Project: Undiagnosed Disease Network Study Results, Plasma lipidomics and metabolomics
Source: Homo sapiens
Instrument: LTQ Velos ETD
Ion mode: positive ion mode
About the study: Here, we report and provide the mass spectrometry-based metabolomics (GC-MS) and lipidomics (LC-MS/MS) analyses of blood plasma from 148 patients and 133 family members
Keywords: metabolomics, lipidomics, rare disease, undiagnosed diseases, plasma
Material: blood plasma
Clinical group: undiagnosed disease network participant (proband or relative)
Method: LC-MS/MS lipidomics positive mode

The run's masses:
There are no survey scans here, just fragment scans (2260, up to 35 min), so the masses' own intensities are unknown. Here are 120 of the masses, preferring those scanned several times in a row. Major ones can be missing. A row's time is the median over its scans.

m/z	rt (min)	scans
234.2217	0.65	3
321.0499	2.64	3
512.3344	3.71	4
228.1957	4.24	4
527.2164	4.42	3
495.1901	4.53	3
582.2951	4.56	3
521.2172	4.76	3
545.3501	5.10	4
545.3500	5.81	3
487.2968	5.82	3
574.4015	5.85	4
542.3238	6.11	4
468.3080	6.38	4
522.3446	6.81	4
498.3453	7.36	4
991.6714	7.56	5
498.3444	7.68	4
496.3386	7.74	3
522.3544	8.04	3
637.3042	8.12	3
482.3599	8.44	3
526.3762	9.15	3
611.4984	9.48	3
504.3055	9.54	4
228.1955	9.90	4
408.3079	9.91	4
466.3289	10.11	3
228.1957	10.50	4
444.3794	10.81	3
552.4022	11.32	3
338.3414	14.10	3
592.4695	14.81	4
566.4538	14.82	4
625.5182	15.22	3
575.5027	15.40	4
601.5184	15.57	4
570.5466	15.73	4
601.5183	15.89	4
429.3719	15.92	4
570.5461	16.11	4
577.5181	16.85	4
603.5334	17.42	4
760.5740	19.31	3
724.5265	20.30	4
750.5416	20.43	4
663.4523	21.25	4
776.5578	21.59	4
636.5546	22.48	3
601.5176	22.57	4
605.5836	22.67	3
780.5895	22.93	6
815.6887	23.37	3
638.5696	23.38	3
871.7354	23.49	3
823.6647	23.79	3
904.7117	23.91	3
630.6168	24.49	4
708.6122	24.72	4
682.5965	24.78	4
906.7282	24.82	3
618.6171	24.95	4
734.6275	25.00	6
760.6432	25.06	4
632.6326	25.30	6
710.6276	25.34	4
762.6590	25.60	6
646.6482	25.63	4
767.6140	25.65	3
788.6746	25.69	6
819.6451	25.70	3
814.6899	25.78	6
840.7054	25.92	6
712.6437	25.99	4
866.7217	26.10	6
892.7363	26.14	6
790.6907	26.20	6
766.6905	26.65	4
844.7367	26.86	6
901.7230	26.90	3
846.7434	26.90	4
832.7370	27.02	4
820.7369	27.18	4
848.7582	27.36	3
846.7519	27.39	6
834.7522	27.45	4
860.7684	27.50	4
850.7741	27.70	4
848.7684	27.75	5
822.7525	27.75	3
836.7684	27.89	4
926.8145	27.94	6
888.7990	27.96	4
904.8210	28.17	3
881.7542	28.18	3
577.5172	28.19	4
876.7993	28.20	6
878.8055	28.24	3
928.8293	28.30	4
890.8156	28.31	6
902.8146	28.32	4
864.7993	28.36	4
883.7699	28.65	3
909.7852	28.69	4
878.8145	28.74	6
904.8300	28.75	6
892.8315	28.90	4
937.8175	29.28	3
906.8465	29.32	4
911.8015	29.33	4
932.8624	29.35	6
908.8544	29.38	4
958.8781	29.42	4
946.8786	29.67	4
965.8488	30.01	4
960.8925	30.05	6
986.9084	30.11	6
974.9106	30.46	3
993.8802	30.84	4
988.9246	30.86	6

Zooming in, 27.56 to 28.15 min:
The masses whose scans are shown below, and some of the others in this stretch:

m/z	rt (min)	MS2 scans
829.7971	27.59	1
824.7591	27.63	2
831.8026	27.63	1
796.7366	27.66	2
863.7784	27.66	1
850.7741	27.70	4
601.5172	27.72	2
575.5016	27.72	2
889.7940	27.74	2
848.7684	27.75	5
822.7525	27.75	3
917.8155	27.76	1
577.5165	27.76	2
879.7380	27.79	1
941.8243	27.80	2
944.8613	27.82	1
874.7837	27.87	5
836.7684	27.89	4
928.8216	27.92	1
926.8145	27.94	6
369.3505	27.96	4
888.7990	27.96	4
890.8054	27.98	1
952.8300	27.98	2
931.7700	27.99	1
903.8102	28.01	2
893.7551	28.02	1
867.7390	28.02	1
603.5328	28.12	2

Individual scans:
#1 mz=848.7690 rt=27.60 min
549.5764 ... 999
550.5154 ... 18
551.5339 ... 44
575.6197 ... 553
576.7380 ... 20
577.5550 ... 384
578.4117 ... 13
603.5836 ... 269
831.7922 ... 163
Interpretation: Ion formula probably C53H102NO6+.

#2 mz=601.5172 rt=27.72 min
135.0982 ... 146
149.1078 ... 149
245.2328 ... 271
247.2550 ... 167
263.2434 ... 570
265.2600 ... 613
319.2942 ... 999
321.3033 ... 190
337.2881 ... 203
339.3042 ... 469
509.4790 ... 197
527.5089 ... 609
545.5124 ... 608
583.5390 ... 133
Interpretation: Ion formula probably C39H69O4+. A better scan would help confirm this. Some main peaks are unassigned, so the spectrum may be mixed.

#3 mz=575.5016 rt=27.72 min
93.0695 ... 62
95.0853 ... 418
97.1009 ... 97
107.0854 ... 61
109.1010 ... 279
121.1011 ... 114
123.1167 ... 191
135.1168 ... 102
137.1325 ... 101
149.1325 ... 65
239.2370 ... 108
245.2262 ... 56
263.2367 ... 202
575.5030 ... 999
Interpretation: The ion is C37H67O4+. Confidence 0.99.
Peak formulas, by exact mass:
  575.5030 precursor
  263.2367 C18H31O+
  245.2262 C18H29+
  239.2370 C16H31O+
  149.1325 C11H17+
  137.1325 C10H17+
  135.1168 C10H15+
  123.1167 C9H15+
  121.1011 C9H13+
  109.1010 C8H13+
  107.0854 C8H11+
  97.1009 C7H13+
  95.0853 C7H11+
  93.0695 C7H9+

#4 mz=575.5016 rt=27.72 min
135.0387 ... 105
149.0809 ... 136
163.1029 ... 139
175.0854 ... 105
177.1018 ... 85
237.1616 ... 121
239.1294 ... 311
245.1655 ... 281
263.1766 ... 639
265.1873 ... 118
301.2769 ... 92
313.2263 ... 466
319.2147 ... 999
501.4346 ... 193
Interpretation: The ion is C37H67O4+. A better scan would help confirm this. Some main peaks are unassigned, so the spectrum may be mixed.

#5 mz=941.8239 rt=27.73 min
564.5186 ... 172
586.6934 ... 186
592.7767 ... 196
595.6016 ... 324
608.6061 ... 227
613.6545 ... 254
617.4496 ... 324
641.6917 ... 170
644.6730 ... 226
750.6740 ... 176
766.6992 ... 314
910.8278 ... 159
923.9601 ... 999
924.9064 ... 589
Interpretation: Ion formula probably C59H109N2O6+. This ion alone may not settle the call.

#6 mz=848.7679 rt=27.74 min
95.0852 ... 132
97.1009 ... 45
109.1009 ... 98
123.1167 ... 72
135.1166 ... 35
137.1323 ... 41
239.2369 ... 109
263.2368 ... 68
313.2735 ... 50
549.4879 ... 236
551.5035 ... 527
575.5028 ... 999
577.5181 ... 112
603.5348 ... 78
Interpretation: triacylglycerol; TG 50:2; C53H98O6; [M+NH4]+.
Peak formulas, by exact mass:
  603.5348 C39H71O4+
  577.5181 C37H69O4+
  575.5028 C37H67O4+
  551.5035 C35H67O4+
  549.4879 C35H65O4+
  313.2735 C19H37O3+
  263.2368 C18H31O+
  239.2369 C16H31O+
  137.1323 C10H17+
  123.1167 C9H15+
  109.1009 C8H13+
  97.1009 C7H13+
  95.0852 C7H11+

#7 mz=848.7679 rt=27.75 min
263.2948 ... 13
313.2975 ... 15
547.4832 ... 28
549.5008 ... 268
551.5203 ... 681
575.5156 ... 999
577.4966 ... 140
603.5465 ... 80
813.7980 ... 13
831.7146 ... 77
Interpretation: The ion is C53H102NO6+. A better scan would help confirm this.

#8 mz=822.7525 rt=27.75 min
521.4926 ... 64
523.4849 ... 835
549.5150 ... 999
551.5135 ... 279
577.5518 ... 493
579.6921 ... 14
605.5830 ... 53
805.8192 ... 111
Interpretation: Ion formula probably C51H100NO6+.

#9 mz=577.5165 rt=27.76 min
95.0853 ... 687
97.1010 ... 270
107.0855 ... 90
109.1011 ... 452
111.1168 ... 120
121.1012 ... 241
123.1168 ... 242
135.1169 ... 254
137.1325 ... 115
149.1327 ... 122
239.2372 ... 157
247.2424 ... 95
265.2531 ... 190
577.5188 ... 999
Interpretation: The ion is C37H69O4+. Confidence 1.00.
Peak formulas, by exact mass:
  577.5188 precursor
  265.2531 C18H33O+
  247.2424 C18H31+
  239.2372 C16H31O+
  149.1327 C11H17+
  137.1325 C10H17+
  135.1169 C10H15+
  123.1168 C9H15+
  121.1012 C9H13+
  111.1168 C8H15+
  109.1011 C8H13+
  107.0855 C8H11+
  97.1010 C7H13+
  95.0853 C7H11+

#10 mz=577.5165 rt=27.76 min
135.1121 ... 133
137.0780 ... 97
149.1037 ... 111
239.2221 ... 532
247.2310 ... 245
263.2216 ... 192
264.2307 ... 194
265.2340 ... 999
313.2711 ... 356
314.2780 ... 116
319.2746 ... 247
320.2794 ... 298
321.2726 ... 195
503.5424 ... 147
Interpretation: The ion is C37H69O4+. A better scan would help confirm this.

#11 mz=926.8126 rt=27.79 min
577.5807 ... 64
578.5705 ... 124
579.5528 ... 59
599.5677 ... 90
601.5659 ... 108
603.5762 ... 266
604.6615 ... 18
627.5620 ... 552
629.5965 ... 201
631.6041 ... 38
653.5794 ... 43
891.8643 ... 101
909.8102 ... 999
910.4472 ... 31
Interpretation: Ion formula probably C59H108NO6+. A better scan would help confirm this. Confidence 0.85.
Peak formulas, by exact mass:
  909.8102 C59H107NO5+•

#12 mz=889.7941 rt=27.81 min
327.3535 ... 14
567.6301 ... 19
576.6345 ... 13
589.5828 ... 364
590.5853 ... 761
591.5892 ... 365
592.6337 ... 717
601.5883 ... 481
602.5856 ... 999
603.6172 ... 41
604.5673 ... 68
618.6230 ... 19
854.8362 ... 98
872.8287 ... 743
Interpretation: Ion formula probably C55H105N2O6+. This ion alone may not settle the call. Confidence 0.75.
Peak formulas, by exact mass:
  604.5673 C39H74NO3+
  603.6172 C40H79N2O+
  602.5856 C40H76NO2+
  601.5883 C36H77N2O4+
  590.5853 C39H76NO2+

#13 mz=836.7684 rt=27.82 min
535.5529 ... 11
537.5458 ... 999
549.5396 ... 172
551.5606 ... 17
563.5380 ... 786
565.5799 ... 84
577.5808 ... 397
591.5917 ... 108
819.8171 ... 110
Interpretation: Ion formula probably C52H102NO6+. A better scan would help confirm this. Confidence 0.70.
Peak formulas, by exact mass:
  563.5380 C37H71O3+

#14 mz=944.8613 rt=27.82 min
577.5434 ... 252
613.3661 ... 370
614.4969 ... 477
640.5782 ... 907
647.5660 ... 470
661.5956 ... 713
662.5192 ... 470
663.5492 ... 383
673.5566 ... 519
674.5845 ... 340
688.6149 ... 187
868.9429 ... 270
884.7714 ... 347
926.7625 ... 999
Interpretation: Ion formula probably C60H114NO6+.

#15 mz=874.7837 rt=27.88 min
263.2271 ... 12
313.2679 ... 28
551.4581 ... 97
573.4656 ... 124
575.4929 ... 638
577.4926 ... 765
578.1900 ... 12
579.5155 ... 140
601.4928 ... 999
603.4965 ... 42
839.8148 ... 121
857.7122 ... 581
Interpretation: Ion formula probably C55H104NO6+. Some main peaks are unassigned, so the spectrum may be mixed.

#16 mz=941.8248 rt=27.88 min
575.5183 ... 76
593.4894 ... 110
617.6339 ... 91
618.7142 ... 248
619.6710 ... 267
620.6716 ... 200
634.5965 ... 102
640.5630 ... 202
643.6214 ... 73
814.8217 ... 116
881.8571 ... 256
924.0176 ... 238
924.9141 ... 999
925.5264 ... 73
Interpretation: Ion formula probably C59H109N2O6+. This ion alone may not settle the call.

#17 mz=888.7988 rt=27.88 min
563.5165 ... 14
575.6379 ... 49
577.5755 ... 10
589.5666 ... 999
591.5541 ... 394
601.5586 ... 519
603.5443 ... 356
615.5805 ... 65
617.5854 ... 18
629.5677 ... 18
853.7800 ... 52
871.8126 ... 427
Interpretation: Ion formula probably C56H106NO6+.

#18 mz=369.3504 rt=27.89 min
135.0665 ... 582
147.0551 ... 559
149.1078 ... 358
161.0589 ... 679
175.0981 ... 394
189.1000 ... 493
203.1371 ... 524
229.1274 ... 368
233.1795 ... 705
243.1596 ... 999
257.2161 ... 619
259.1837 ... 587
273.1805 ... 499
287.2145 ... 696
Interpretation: The ion is C27H45+. A better scan would help confirm this. Some main peaks are unassigned, so the spectrum may be mixed.

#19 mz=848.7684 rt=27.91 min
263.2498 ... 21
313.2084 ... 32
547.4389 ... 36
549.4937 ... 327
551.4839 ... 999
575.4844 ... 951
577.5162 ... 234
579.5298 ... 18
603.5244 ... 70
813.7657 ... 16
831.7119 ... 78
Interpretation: The ion is C53H102NO6+. A better scan would help confirm this. Some main peaks are unassigned, so the spectrum may be mixed.

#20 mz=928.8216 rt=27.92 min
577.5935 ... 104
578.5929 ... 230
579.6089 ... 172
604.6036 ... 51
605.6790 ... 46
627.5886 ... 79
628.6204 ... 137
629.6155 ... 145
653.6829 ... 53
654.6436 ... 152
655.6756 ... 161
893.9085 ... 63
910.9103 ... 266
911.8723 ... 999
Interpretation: Ion formula probably C59H108NO6+. The selected precursor is its M+2 isotope peak.

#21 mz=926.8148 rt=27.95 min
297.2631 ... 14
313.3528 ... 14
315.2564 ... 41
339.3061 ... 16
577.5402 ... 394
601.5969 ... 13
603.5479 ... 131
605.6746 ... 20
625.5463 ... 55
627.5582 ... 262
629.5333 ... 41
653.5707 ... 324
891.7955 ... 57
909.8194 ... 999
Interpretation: The ion is C59H108NO6+. A better scan would help confirm this.

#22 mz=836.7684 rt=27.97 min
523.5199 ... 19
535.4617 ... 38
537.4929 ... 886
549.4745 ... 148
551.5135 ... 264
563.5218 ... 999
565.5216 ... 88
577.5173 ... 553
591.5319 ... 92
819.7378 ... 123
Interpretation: Ion formula probably C52H102NO6+. A better scan would help confirm this.

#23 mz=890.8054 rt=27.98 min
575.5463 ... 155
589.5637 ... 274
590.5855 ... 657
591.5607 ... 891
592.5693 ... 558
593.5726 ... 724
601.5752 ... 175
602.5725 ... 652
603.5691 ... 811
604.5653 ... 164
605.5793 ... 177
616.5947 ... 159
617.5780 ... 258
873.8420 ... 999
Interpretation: Ion formula probably C56H106NO6+. The selected precursor is its M+2 isotope peak. Confidence 0.77.

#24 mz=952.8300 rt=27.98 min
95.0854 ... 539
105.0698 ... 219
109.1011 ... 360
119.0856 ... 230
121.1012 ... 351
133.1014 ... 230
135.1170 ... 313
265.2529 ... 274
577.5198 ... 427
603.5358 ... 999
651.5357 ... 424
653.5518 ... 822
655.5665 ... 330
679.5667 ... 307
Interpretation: triacylglycerol; TG 58:6; C61H106O6; [M+NH4]+.
Peak formulas, by exact mass:
  679.5667 C45H75O4+
  655.5665 C43H75O4+
  653.5518 C43H73O4+
  651.5357 C43H71O4+
  603.5358 C39H71O4+
  577.5198 C37H69O4+
  265.2529 C18H33O+
  135.1170 C10H15+
  133.1014 C10H13+
  121.1012 C9H13+
  119.0856 C9H11+
  109.1011 C8H13+
  105.0698 C8H9+
  95.0854 C7H11+

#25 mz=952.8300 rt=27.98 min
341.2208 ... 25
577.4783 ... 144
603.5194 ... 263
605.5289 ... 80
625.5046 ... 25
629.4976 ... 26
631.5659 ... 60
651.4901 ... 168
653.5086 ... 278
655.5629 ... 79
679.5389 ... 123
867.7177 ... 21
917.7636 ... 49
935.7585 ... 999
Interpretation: The ion is C61H110NO6+. Some main peaks are unassigned, so the spectrum may be mixed.

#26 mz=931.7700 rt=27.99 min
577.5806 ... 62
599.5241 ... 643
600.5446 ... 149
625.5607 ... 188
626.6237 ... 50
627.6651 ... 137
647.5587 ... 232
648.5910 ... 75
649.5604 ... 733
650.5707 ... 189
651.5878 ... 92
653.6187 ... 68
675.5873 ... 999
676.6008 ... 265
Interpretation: Ion formula probably C59H104NaO6+.
Peak formulas, by exact mass:
  676.6008 C43H80O5+•
  675.5873 C41H80NaO5+
  653.6187 C43H82NaO2+
  651.5878 C39H80NaO5+
  599.5241 C36H71O6+

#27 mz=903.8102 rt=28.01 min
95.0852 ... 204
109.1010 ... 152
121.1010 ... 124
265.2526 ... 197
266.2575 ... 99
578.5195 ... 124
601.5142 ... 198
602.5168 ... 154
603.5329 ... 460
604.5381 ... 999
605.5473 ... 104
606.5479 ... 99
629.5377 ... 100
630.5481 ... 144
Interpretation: Ion formula probably C56H107N2O6+. Confidence 0.54.
Peak formulas, by exact mass:
  606.5479 C38H72NO4+
  601.5142 C34H69N2O6+
  265.2526 C18H33O+
  121.1010 C9H13+
  109.1010 C8H13+
  95.0852 C7H11+

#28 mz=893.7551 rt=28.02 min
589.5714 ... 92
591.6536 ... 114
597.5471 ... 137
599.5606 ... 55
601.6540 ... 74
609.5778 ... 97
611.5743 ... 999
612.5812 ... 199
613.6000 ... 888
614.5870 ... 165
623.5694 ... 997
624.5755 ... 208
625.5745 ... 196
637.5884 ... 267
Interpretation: The ion is C56H102NaO6+. A better scan would help confirm this.

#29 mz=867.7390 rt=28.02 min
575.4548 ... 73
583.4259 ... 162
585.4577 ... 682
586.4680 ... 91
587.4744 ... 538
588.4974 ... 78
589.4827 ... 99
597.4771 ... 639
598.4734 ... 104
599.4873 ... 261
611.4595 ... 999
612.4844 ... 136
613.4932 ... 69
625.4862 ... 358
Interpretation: Ion formula probably C54H100NaO6+. A better scan would help confirm this.

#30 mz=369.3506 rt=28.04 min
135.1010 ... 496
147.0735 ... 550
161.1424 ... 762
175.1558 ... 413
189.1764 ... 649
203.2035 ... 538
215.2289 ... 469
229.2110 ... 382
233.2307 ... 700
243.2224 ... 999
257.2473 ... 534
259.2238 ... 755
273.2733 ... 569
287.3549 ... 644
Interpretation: Ion formula probably C27H45+. A better scan would help confirm this. Some main peaks are unassigned, so the spectrum may be mixed.

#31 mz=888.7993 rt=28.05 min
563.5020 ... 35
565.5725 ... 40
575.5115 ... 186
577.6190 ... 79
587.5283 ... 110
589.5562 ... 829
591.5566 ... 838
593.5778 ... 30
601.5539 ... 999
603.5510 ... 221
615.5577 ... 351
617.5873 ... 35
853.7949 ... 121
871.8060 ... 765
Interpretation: Ion formula probably C56H106NO6+. Confidence 0.79.
Peak formulas, by exact mass:
  601.5539 C40H73O3+
  589.5562 C39H73O3+
  587.5283 C38H69NO3+•
  565.5725 C41H73+

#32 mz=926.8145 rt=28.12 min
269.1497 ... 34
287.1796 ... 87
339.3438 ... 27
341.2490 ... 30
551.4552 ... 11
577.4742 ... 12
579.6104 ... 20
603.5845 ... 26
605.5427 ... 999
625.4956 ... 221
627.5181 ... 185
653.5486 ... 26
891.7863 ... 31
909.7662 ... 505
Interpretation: The ion is C59H108NO6+.

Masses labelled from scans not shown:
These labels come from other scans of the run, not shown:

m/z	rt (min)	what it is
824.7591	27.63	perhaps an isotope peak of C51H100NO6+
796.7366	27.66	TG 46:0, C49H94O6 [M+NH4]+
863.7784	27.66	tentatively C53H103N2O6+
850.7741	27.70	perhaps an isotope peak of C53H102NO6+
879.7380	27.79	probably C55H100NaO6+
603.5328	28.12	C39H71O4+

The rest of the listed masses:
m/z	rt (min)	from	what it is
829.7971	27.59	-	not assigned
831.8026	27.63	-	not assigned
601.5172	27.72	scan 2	tentatively C39H69O4+ (the spectrum may be mixed)
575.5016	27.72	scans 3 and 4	C37H67O4+
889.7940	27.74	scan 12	tentatively C55H105N2O6+
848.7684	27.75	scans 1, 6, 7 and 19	TG 50:2, C53H98O6 [M+NH4]+
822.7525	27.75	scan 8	tentatively C51H100NO6+
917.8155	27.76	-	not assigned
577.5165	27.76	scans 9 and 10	C37H69O4+
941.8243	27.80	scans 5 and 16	tentatively C59H109N2O6+
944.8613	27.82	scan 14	tentatively C60H114NO6+
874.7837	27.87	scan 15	tentatively C55H104NO6+ (the spectrum may be mixed)
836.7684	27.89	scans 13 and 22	tentatively C52H102NO6+
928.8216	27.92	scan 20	perhaps an isotope peak of C59H108NO6+
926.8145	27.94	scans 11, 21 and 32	tentatively C59H108NO6+
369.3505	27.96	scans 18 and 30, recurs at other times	probably C27H45+ (the spectrum may be mixed) (perhaps background, or a peak's tail)
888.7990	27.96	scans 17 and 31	tentatively C56H106NO6+
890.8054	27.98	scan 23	perhaps an isotope peak of C56H106NO6+
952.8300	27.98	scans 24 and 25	TG 58:6, C61H106O6 [M+NH4]+
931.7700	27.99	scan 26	tentatively C59H104NaO6+
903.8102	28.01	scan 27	tentatively C56H107N2O6+
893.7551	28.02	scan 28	probably C56H102NaO6+
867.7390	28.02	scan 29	tentatively C54H100NaO6+